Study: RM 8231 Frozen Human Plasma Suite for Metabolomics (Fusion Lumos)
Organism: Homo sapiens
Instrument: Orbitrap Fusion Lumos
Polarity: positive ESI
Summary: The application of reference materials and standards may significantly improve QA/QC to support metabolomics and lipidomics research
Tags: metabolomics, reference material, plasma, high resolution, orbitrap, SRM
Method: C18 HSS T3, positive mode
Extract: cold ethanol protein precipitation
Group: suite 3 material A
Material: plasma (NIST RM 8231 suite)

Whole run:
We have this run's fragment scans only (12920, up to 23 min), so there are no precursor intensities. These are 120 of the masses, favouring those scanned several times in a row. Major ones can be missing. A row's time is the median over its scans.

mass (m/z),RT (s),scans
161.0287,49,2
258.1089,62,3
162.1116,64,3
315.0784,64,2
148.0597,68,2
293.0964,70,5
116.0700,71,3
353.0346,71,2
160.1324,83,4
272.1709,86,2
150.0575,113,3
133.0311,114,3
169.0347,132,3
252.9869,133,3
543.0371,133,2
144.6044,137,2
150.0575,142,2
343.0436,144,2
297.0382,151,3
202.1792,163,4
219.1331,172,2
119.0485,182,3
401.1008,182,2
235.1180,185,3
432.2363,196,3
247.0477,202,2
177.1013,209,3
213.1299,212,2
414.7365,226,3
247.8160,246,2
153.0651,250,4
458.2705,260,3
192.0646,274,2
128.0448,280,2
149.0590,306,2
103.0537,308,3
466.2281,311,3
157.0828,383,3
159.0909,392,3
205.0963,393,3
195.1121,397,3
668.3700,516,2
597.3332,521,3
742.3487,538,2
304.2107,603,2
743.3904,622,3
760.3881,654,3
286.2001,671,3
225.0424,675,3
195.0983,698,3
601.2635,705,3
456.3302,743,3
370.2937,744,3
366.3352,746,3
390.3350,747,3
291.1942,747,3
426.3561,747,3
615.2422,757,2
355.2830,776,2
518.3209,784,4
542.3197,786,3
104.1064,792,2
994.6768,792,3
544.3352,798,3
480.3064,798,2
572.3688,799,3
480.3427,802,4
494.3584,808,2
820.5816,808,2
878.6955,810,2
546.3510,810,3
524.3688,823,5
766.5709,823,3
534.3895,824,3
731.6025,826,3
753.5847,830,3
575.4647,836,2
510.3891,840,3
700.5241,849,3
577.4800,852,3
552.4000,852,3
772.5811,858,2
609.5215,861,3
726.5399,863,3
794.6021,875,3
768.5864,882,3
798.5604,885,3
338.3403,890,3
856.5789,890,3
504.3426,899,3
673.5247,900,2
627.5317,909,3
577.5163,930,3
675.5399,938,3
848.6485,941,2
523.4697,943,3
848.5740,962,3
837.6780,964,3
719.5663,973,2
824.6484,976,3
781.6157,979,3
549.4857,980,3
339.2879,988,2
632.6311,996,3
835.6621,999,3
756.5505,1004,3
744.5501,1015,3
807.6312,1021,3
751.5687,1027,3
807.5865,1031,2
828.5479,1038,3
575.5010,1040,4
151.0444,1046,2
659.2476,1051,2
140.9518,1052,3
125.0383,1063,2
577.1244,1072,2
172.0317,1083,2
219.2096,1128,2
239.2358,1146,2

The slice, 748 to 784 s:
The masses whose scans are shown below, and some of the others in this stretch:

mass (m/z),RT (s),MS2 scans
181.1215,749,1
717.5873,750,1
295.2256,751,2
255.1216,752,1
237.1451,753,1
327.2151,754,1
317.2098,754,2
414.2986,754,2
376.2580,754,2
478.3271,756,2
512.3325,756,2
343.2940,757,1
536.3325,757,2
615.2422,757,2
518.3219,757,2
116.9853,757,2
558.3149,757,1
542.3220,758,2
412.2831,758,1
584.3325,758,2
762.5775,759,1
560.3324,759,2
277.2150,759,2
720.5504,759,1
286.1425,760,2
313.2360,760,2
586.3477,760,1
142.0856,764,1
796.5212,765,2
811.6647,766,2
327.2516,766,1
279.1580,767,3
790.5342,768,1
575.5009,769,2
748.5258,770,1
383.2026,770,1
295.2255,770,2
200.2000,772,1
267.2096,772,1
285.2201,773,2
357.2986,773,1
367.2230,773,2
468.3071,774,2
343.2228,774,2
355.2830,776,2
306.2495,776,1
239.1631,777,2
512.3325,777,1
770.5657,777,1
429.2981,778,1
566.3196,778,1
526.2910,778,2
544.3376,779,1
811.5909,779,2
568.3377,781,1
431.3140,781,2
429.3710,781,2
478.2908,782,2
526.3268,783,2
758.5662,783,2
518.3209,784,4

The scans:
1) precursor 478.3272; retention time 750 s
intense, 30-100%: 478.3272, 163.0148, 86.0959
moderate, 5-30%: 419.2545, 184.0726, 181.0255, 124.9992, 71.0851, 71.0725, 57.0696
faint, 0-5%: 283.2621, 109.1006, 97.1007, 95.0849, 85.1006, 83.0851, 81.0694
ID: Tentatively the lipid LPC 16:0 (C24H50NO7P, [M+H-H2O]+). Estimated probability 0.56.
Peak assignments: 57.0696 C4H9+; 71.0851 C5H11+; 85.1006 C6H13+; 86.0959 C5H12N+; 95.0849 C7H11+; 124.9992 C2H6O4P+; 163.0148 C5H8O4P+; 181.0255 C5H10O5P+; 184.0726 C5H15NO4P+; 478.3272 C24H49NO6P+ precursor

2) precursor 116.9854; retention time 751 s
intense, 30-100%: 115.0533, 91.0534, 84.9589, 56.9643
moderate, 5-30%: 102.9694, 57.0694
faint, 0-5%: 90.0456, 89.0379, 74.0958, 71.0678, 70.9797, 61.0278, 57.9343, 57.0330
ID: Reads as inorganic or metal-containing ion. Estimated probability 0.80.

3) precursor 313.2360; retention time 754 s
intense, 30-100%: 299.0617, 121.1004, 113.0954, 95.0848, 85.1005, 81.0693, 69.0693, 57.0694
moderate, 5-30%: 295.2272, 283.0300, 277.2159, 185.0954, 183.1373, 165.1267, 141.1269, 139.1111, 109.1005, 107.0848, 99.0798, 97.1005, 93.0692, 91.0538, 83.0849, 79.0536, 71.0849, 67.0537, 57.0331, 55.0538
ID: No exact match. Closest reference: 8-hydroxy-8-(3-octyloxiran-2-yl)octanoic acid, CCCCCCCCC1OC1C(O)CCCCCCC(=O)O ([M+H-H2O]+ 297.2424), shifted by +15.9949 (+O). 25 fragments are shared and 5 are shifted. Ion formula C18H33O4+. Treat the relationship as a lead only.
Peak assignments: 55.0538 C4H7+; 57.0694 C4H9+; 67.0537 C5H7+; 69.0693 C5H9+; 71.0849 C5H11+; 79.0536 C6H7+; 81.0693 C6H9+; 83.0849 C6H11+; 85.1005 C6H13+; 93.0692 C7H9+; 95.0848 C7H11+; 97.1005 C7H13+; 99.0798 C6H11O+; 107.0848 C8H11+; 109.1005 C8H13+; 113.0954 C7H13O+; 121.1004 C9H13+ (C9H20O4 lost); 139.1111 C9H15O+ (C9H18O3 lost); 141.1269 C9H17O+ (C9H16O3 lost); 165.1267 C11H17O+ (C7H16O3 lost); 183.1373 C11H19O2+ (C7H14O2 lost)

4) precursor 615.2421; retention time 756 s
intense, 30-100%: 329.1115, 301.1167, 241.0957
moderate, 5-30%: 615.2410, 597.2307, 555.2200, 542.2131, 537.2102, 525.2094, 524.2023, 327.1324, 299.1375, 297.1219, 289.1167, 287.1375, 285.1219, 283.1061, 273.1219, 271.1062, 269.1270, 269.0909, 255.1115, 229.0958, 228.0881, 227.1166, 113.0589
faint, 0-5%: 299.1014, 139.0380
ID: Ion C33H35N4O8+, likely [M+H]+ of C33H34N4O8; structure open. Estimated probability 0.97. Likely class: Tetrapyrroles and derivatives.
Peak assignments: 113.0589 C6H9O2+; 139.0380 C7H7O3+; 227.1166 C14H15N2O+; 228.0881 C13H12N2O2+•; 229.0958 C13H13N2O2+; 241.0957 C14H13N2O2+; 255.1115 C15H15N2O2+; 269.0909 C15H13N2O3+; 269.1270 C16H17N2O2+; 271.1062 C15H15N2O3+; 273.1219 C15H17N2O3+; 283.1061 C16H15N2O3+; 285.1219 C16H17N2O3+; 287.1375 C16H19N2O3+; 289.1167 C15H17N2O4+; 297.1219 C17H17N2O3+; 299.1375 C17H19N2O3+; 301.1167 C16H17N2O4+; 327.1324 C18H19N2O4+; 329.1115 C17H17N2O5+; 524.2023 C32H30NO6+ (CH5N3O2 lost); 525.2094 C30H29N4O5+ (C3H6O3 lost); 537.2102 C31H29N4O5+ (C2H6O3 lost); 542.2131 C32H32NO7+ (CH3N3O lost); 555.2200 C31H31N4O6+ (C2H4O2 lost); 597.2307 C33H33N4O7+ (H2O lost); 615.2410 C33H35N4O8+ precursor

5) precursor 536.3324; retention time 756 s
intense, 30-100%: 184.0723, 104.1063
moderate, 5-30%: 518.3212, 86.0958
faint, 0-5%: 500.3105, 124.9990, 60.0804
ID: Tentatively the lipid LPC 18:2;O (C26H50NO8P, [M+H]+). Estimated probability 0.95.
Peak assignments: 60.0804 C3H10N+; 86.0958 C5H12N+; 104.1063 C5H14NO+; 124.9990 C2H6O4P+; 184.0723 C5H15NO4P+; 518.3212 C26H49NO7P+ (H2O lost)

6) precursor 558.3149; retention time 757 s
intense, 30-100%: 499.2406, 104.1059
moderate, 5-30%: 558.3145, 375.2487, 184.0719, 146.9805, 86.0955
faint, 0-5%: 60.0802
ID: Comes out with scan 5, and the two masses fit one molecule, C26H50NO8P, as [M+H]+ there and [M+Na]+ here. That would make the ion C26H50NNaO8P+.
Peak assignments: 86.0955 C5H12N+; 104.1059 C5H14NO+; 146.9805 C2H5NaO4P+; 375.2487 C21H36NaO4+ (C5H14NO4P lost); 499.2406 C23H41NaO8P+ (C3H9N lost); 558.3145 C26H50NNaO8P+ precursor

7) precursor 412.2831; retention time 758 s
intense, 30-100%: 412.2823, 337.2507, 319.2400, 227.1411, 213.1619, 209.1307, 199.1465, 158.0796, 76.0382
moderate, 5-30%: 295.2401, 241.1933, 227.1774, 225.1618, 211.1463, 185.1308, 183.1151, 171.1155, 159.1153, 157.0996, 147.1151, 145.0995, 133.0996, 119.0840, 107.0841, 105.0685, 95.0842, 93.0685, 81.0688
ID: Ion formula C26H38NO3+; adduct and structure open. Estimated probability 0.99. Likely class: Steroids and steroid derivatives.
Peak assignments: 76.0382 C2H6NO2+; 81.0688 C6H9+; 93.0685 C7H9+; 95.0842 C7H11+; 105.0685 C8H9+; 107.0841 C8H11+; 119.0840 C9H11+; 133.0996 C10H13+; 145.0995 C11H13+; 147.1151 C11H15+; 157.0996 C12H13+; 158.0796 C7H12NO3+; 159.1153 C12H15+; 171.1155 C13H15+; 183.1151 C14H15+; 185.1308 C14H17+; 199.1465 C15H19+; 209.1307 C16H17+; 211.1463 C16H19+; 213.1619 C16H21+ (C10H17NO3 lost); 225.1618 C17H21+ (C9H17NO3 lost); 227.1411 C16H19O+ (C10H19NO2 lost); 227.1774 C17H23+ (C9H15NO3 lost); 241.1933 C18H25+ (C8H13NO3 lost); 295.2401 C22H31+ (C4H7NO3 lost); 319.2400 C24H31+ (C2H7NO3 lost); 337.2507 C24H33O+ (C2H5NO2 lost); 412.2823 C26H38NO3+ precursor

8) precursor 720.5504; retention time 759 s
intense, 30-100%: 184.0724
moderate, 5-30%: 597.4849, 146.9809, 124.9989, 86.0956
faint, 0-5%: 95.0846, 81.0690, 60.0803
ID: Ion formula C39H79NO8P+; adduct and structure open. Estimated probability 1.00. Likely class: Glycerophospholipids.
Peak assignments: 86.0956 C5H12N+; 124.9989 C2H6O4P+; 184.0724 C5H15NO4P+

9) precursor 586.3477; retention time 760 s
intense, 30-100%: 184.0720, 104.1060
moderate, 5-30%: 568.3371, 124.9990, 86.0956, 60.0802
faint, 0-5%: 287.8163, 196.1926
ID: [M+H]+ of PC 22:4, C30H52NO8P. Estimated probability 0.96.
Peak assignments: 60.0802 C3H10N+; 86.0956 C5H12N+; 104.1060 C5H14NO+; 124.9990 C2H6O4P+; 184.0720 C5H15NO4P+; 568.3371 C30H51NO7P+ (H2O lost)

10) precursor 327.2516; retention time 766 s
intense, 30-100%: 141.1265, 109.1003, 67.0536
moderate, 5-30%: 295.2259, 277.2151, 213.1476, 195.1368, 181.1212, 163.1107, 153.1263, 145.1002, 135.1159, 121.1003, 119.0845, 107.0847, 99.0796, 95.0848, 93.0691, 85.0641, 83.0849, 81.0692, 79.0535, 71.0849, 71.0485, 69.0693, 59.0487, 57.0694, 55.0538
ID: Ion formula C19H35O4+; adduct and structure open. Estimated probability 1.00.
Peak assignments: 55.0538 C4H7+; 57.0694 C4H9+; 59.0487 C3H7O+; 67.0536 C5H7+; 69.0693 C5H9+; 71.0485 C4H7O+; 71.0849 C5H11+; 79.0535 C6H7+; 81.0692 C6H9+; 83.0849 C6H11+; 85.0641 C5H9O+; 93.0691 C7H9+; 95.0848 C7H11+; 99.0796 C6H11O+; 107.0847 C8H11+; 109.1003 C8H13+; 119.0845 C9H11+; 121.1003 C9H13+; 135.1159 C10H15+ (C9H20O4 lost); 141.1265 C9H17O+ (C10H18O3 lost); 145.1002 C11H13+; 153.1263 C10H17O+ (C9H18O3 lost); 163.1107 C11H15O+; 181.1212 C11H17O2+ (C8H18O2 lost); 195.1368 C12H19O2+ (C7H16O2 lost); 213.1476 C12H21O3+ (C7H14O lost)

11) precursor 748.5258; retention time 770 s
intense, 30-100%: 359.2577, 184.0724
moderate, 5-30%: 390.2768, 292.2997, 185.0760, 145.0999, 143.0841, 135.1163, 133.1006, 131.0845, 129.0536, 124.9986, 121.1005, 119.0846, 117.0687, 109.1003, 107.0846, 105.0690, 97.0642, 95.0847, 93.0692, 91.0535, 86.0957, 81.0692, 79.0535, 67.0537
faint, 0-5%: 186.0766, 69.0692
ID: Ion formula C43H75NO7P+; adduct and structure open. Estimated probability 1.00. Likely class: Glycerophospholipids.
Peak assignments: 67.0537 C5H7+; 69.0692 C5H9+; 79.0535 C6H7+; 81.0692 C6H9+; 86.0957 C5H12N+; 91.0535 C7H7+; 93.0692 C7H9+; 95.0847 C7H11+; 97.0642 C6H9O+; 105.0690 C8H9+; 107.0846 C8H11+; 109.1003 C8H13+; 117.0687 C9H9+; 119.0846 C9H11+; 121.1005 C9H13+; 124.9986 C2H6O4P+; 129.0536 C6H9O3+; 131.0845 C10H11+; 133.1006 C10H13+; 135.1163 C10H15+; 143.0841 C11H11+; 145.0999 C11H13+; 184.0724 C5H15NO4P+; 359.2577 C26H33N+•; 390.2768 C27H36NO+

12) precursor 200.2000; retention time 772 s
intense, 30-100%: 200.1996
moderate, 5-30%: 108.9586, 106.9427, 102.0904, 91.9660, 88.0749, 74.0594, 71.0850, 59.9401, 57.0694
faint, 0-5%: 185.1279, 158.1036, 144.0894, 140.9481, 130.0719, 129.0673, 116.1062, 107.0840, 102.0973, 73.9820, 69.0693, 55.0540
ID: Ion C12H26NO+, likely [M+H]+ of C12H25NO; structure open. Estimated probability 0.90.
Peak assignments: 55.0540 C4H7+ (C8H19NO lost); 57.0694 C4H9+ (C8H17NO lost); 69.0693 C5H9+ (C7H17NO lost); 71.0850 C5H11+ (C7H15NO lost); 74.0594 C3H8NO+ (C9H18 lost); 88.0749 C4H10NO+ (C8H16 lost); 102.0904 C5H12NO+ (C7H14 lost); 107.0840 C8H11+; 116.1062 C6H14NO+ (C6H12 lost); 200.1996 C12H26NO+ precursor
Candidates for C12H25NO [M+H]+, with the chance of each: Dodecanamide, CCCCCCCCCCCC(N)=O 32%; something else 68%

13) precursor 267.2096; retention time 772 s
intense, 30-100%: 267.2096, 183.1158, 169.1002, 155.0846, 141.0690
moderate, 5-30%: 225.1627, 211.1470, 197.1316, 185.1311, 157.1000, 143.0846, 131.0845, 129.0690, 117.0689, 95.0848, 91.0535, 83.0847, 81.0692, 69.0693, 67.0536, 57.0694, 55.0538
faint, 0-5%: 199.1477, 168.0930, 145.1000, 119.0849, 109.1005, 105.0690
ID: Ion formula C20H27+; adduct and structure open. Estimated probability 0.97.
Peak assignments: 55.0538 C4H7+; 57.0694 C4H9+; 67.0536 C5H7+; 69.0693 C5H9+ (C15H18 lost); 81.0692 C6H9+ (C14H18 lost); 83.0847 C6H11+ (C14H16 lost); 91.0535 C7H7+ (C13H20 lost); 95.0848 C7H11+ (C13H16 lost); 105.0690 C8H9+ (C12H18 lost); 109.1005 C8H13+ (C12H14 lost); 117.0689 C9H9+ (C11H18 lost); 119.0849 C9H11+ (C11H16 lost); 129.0690 C10H9+ (C10H18 lost); 131.0845 C10H11+ (C10H16 lost); 141.0690 C11H9+ (C9H18 lost); 143.0846 C11H11+ (C9H16 lost); 145.1000 C11H13+ (C9H14 lost); 155.0846 C12H11+ (C8H16 lost); 157.1000 C12H13+ (C8H14 lost); 169.1002 C13H13+ (C7H14 lost); 183.1158 C14H15+ (C6H12 lost); 185.1311 C14H17+ (C6H10 lost); 197.1316 C15H17+ (C5H10 lost); 211.1470 C16H19+ (C4H8 lost); 225.1627 C17H21+ (C3H6 lost); 267.2096 C20H27+ precursor

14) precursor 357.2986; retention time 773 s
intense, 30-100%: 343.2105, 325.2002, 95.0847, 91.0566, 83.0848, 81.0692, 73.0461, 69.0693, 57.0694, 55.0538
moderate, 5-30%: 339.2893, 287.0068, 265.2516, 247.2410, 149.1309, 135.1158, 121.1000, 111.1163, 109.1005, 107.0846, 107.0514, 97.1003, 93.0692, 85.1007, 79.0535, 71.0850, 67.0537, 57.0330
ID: Ion formula C21H41O4+; adduct and structure open. Estimated probability 1.00. Likely class: Glycerolipids.
Peak assignments: 55.0538 C4H7+; 57.0330 C3H5O+; 57.0694 C4H9+; 67.0537 C5H7+; 69.0693 C5H9+; 71.0850 C5H11+; 79.0535 C6H7+; 81.0692 C6H9+; 83.0848 C6H11+; 85.1007 C6H13+; 93.0692 C7H9+; 95.0847 C7H11+; 97.1003 C7H13+; 107.0846 C8H11+; 109.1005 C8H13+; 111.1163 C8H15+; 121.1000 C9H13+; 135.1158 C10H15+; 149.1309 C11H17+; 247.2410 C18H31+

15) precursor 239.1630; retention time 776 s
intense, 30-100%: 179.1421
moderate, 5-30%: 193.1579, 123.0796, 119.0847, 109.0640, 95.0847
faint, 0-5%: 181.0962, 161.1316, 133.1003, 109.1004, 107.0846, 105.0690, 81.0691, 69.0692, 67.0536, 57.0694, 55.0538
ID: Ion C14H23O3+, likely [M+H]+ of C14H22O3; structure open. Estimated probability 0.99.
Peak assignments: 95.0847 C7H11+ (C7H12O3 lost); 109.0640 C7H9O+ (C7H14O2 lost); 119.0847 C9H11+ (C5H12O3 lost); 123.0796 C8H11O+ (C6H12O2 lost); 179.1421 C12H19O+ (C2H4O2 lost); 193.1579 C13H21O+ (CH2O2 lost)

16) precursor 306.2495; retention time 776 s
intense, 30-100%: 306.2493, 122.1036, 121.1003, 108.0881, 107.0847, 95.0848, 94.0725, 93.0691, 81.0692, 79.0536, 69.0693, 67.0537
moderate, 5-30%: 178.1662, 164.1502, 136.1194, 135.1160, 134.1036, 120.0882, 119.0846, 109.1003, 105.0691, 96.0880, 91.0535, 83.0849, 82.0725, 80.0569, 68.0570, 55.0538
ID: Small ions: 109.1003 C8H13+, 105.0691 C8H9+, 95.0848 C7H11+, 93.0691 C7H9+, 91.0535 C7H7+, 83.0849 C6H11+, 81.0692 C6H9+, 79.0536 C6H7+, 69.0693 C5H9+, 67.0537 C5H7+, 55.0538 C4H7+. Often a marker: 91.0535 (benzyl or tropylium); isomers are possible.

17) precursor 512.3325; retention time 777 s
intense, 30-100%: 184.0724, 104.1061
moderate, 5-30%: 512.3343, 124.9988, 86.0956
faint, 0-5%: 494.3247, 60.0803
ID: Tentatively the lipid LPC 16:0;O (C24H50NO8P, [M+H]+). Estimated probability 0.99.
Peak assignments: 60.0803 C3H10N+; 86.0956 C5H12N+; 104.1061 C5H14NO+; 124.9988 C2H6O4P+; 184.0724 C5H15NO4P+; 512.3343 C24H51NO8P+ precursor

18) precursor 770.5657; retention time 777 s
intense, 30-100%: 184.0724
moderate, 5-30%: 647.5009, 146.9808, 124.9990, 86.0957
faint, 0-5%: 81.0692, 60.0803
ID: Ion formula probably C43H81NO8P+.
Peak assignments: 86.0957 C5H12N+; 124.9990 C2H6O4P+; 184.0724 C5H15NO4P+

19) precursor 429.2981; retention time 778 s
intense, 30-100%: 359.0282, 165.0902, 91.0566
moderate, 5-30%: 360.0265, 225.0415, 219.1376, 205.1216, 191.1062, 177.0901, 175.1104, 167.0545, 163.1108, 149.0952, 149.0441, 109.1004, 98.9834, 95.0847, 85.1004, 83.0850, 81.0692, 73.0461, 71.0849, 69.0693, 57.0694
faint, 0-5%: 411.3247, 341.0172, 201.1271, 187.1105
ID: Ion formula C27H41O4+; adduct and structure open. Estimated probability 0.92.
Peak assignments: 57.0694 C4H9+; 69.0693 C5H9+; 71.0849 C5H11+; 81.0692 C6H9+; 83.0850 C6H11+; 85.1004 C6H13+; 95.0847 C7H11+; 109.1004 C8H13+; 149.0952 C10H13O+; 163.1108 C11H15O+; 165.0902 C10H13O2+; 175.1104 C12H15O+; 177.0901 C11H13O2+; 187.1105 C13H15O+; 191.1062 C12H15O2+; 205.1216 C13H17O2+

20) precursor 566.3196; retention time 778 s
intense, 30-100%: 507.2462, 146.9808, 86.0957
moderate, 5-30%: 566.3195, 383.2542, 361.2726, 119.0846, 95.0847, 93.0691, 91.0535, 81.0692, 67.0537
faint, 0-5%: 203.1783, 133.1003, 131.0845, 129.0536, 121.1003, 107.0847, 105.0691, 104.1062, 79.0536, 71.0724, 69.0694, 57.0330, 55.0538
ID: Ion C28H50NNaO7P+, likely [M+Na]+ of C28H50NO7P; structure open. Estimated probability 0.98. Likely class: Glycerophospholipids.
Peak assignments: 67.0537 C5H7+; 79.0536 C6H7+; 81.0692 C6H9+; 86.0957 C5H12N+; 91.0535 C7H7+; 93.0691 C7H9+; 95.0847 C7H11+; 119.0846 C9H11+; 146.9808 C2H5NaO4P+; 361.2726 C26H35N+•; 383.2542 C25H35O3+; 566.3195 C28H50NNaO7P+ precursor

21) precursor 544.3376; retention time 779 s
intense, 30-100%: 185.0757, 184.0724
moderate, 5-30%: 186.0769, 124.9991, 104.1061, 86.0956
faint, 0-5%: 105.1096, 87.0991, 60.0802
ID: Appears at about the same time as scan 20, and together they fit one molecule, C28H50NO7P, as [M+Na]+ there and [M+H]+ here. Fragments are those of a lysophosphatidylcholine. Mass fits LPC 20:4, C28H50NO7P, as [M+H]+.
Peak assignments: 86.0956 C5H12N+; 104.1061 C5H14NO+; 124.9991 C2H6O4P+; 184.0724 C5H15NO4P+

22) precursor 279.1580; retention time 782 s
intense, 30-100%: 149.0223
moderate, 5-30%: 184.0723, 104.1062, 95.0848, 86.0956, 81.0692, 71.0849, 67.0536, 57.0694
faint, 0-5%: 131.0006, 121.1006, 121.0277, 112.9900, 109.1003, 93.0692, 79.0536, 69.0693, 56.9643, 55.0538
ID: Ion C16H23O4+, likely [M+H]+ of C16H22O4; structure open. Estimated probability 0.95. Likely class: Benzene and substituted derivatives.
Peak assignments: 57.0694 C4H9+; 67.0536 C5H7+; 71.0849 C5H11+; 81.0692 C6H9+ (C10H14O4 lost); 95.0848 C7H11+ (C9H12O4 lost); 109.1003 C8H13+ (C8H10O4 lost); 149.0223 C8H5O3+ (C8H18O lost)

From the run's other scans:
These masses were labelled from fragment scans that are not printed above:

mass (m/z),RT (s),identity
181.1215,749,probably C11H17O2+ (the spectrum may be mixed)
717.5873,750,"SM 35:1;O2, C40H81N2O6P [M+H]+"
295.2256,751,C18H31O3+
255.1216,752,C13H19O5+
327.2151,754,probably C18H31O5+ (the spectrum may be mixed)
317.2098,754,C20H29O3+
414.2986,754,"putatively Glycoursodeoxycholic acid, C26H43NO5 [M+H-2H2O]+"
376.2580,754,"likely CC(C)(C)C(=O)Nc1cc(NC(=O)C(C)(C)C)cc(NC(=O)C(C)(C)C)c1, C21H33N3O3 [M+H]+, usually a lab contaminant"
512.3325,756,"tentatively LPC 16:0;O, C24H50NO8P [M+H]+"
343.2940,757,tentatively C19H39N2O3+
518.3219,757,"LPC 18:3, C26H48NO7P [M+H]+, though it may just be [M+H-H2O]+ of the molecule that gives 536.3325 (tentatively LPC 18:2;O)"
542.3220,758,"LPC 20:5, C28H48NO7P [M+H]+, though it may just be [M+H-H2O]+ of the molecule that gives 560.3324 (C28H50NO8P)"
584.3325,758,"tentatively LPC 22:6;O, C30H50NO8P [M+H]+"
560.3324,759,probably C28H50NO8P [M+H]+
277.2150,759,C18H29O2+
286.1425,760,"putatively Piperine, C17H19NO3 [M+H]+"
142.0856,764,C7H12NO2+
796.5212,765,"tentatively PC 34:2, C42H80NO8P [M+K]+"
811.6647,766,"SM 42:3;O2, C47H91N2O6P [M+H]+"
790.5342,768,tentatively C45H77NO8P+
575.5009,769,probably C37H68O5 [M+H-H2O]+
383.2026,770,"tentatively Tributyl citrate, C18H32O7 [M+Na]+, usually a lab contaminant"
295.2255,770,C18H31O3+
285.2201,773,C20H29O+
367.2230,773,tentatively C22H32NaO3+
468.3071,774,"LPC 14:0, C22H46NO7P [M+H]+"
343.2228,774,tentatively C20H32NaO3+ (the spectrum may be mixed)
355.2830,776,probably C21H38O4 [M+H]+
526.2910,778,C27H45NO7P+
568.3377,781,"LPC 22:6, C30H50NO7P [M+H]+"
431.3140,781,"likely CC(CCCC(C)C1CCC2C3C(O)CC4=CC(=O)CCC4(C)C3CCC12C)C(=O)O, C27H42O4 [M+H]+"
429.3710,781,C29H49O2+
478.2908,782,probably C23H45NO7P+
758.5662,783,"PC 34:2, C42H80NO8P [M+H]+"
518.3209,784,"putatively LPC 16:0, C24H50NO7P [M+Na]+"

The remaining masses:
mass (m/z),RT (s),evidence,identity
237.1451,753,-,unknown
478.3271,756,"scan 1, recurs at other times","tentatively LPC 16:0, C24H50NO7P [M+H-H2O]+ (perhaps background, or a peak's tail)"
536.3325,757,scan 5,"tentatively LPC 18:2;O, C26H50NO8P [M+H]+"
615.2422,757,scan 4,probably C33H34N4O8 [M+H]+
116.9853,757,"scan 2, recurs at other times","probably an inorganic or metal-containing ion (perhaps background, or a peak's tail)"
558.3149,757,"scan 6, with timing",probably [M+Na]+ of the molecule that gives 536.3325 (tentatively LPC 18:2;O)
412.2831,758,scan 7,C26H38NO3+
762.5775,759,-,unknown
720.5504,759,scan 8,C39H79NO8P+
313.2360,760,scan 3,C18H33O4+
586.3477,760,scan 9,"PC 22:4, C30H52NO8P [M+H]+"
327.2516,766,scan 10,C19H35O4+
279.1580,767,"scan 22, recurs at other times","probably C16H22O4 [M+H]+ (perhaps background, or a peak's tail)"
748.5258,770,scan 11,C43H75NO7P+
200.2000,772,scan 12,probably C12H25NO [M+H]+
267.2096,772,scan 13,C20H27+
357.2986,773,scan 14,C21H41O4+
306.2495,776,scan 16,unknown
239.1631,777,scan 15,probably C14H22O3 [M+H]+
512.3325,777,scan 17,"tentatively LPC 16:0;O, C24H50NO8P [M+H]+"
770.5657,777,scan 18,tentatively C43H81NO8P+
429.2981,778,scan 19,C27H41O4+
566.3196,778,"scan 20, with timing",probably [M+Na]+ of the molecule that gives 544.3376 (LPC 20:4)
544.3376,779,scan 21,"LPC 20:4, C28H50NO7P [M+H]+"
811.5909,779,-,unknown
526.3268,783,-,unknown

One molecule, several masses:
- At 757 s, 2 masses probably come from one molecule, tentatively LPC 18:2;O (C26H50NO8P): 536.3325 [M+H]+ and 558.3149 [M+Na]+.
- At 779 s, 2 masses probably come from one molecule, LPC 20:4 (C28H50NO7P): 544.3376 [M+H]+ and 566.3196 [M+Na]+.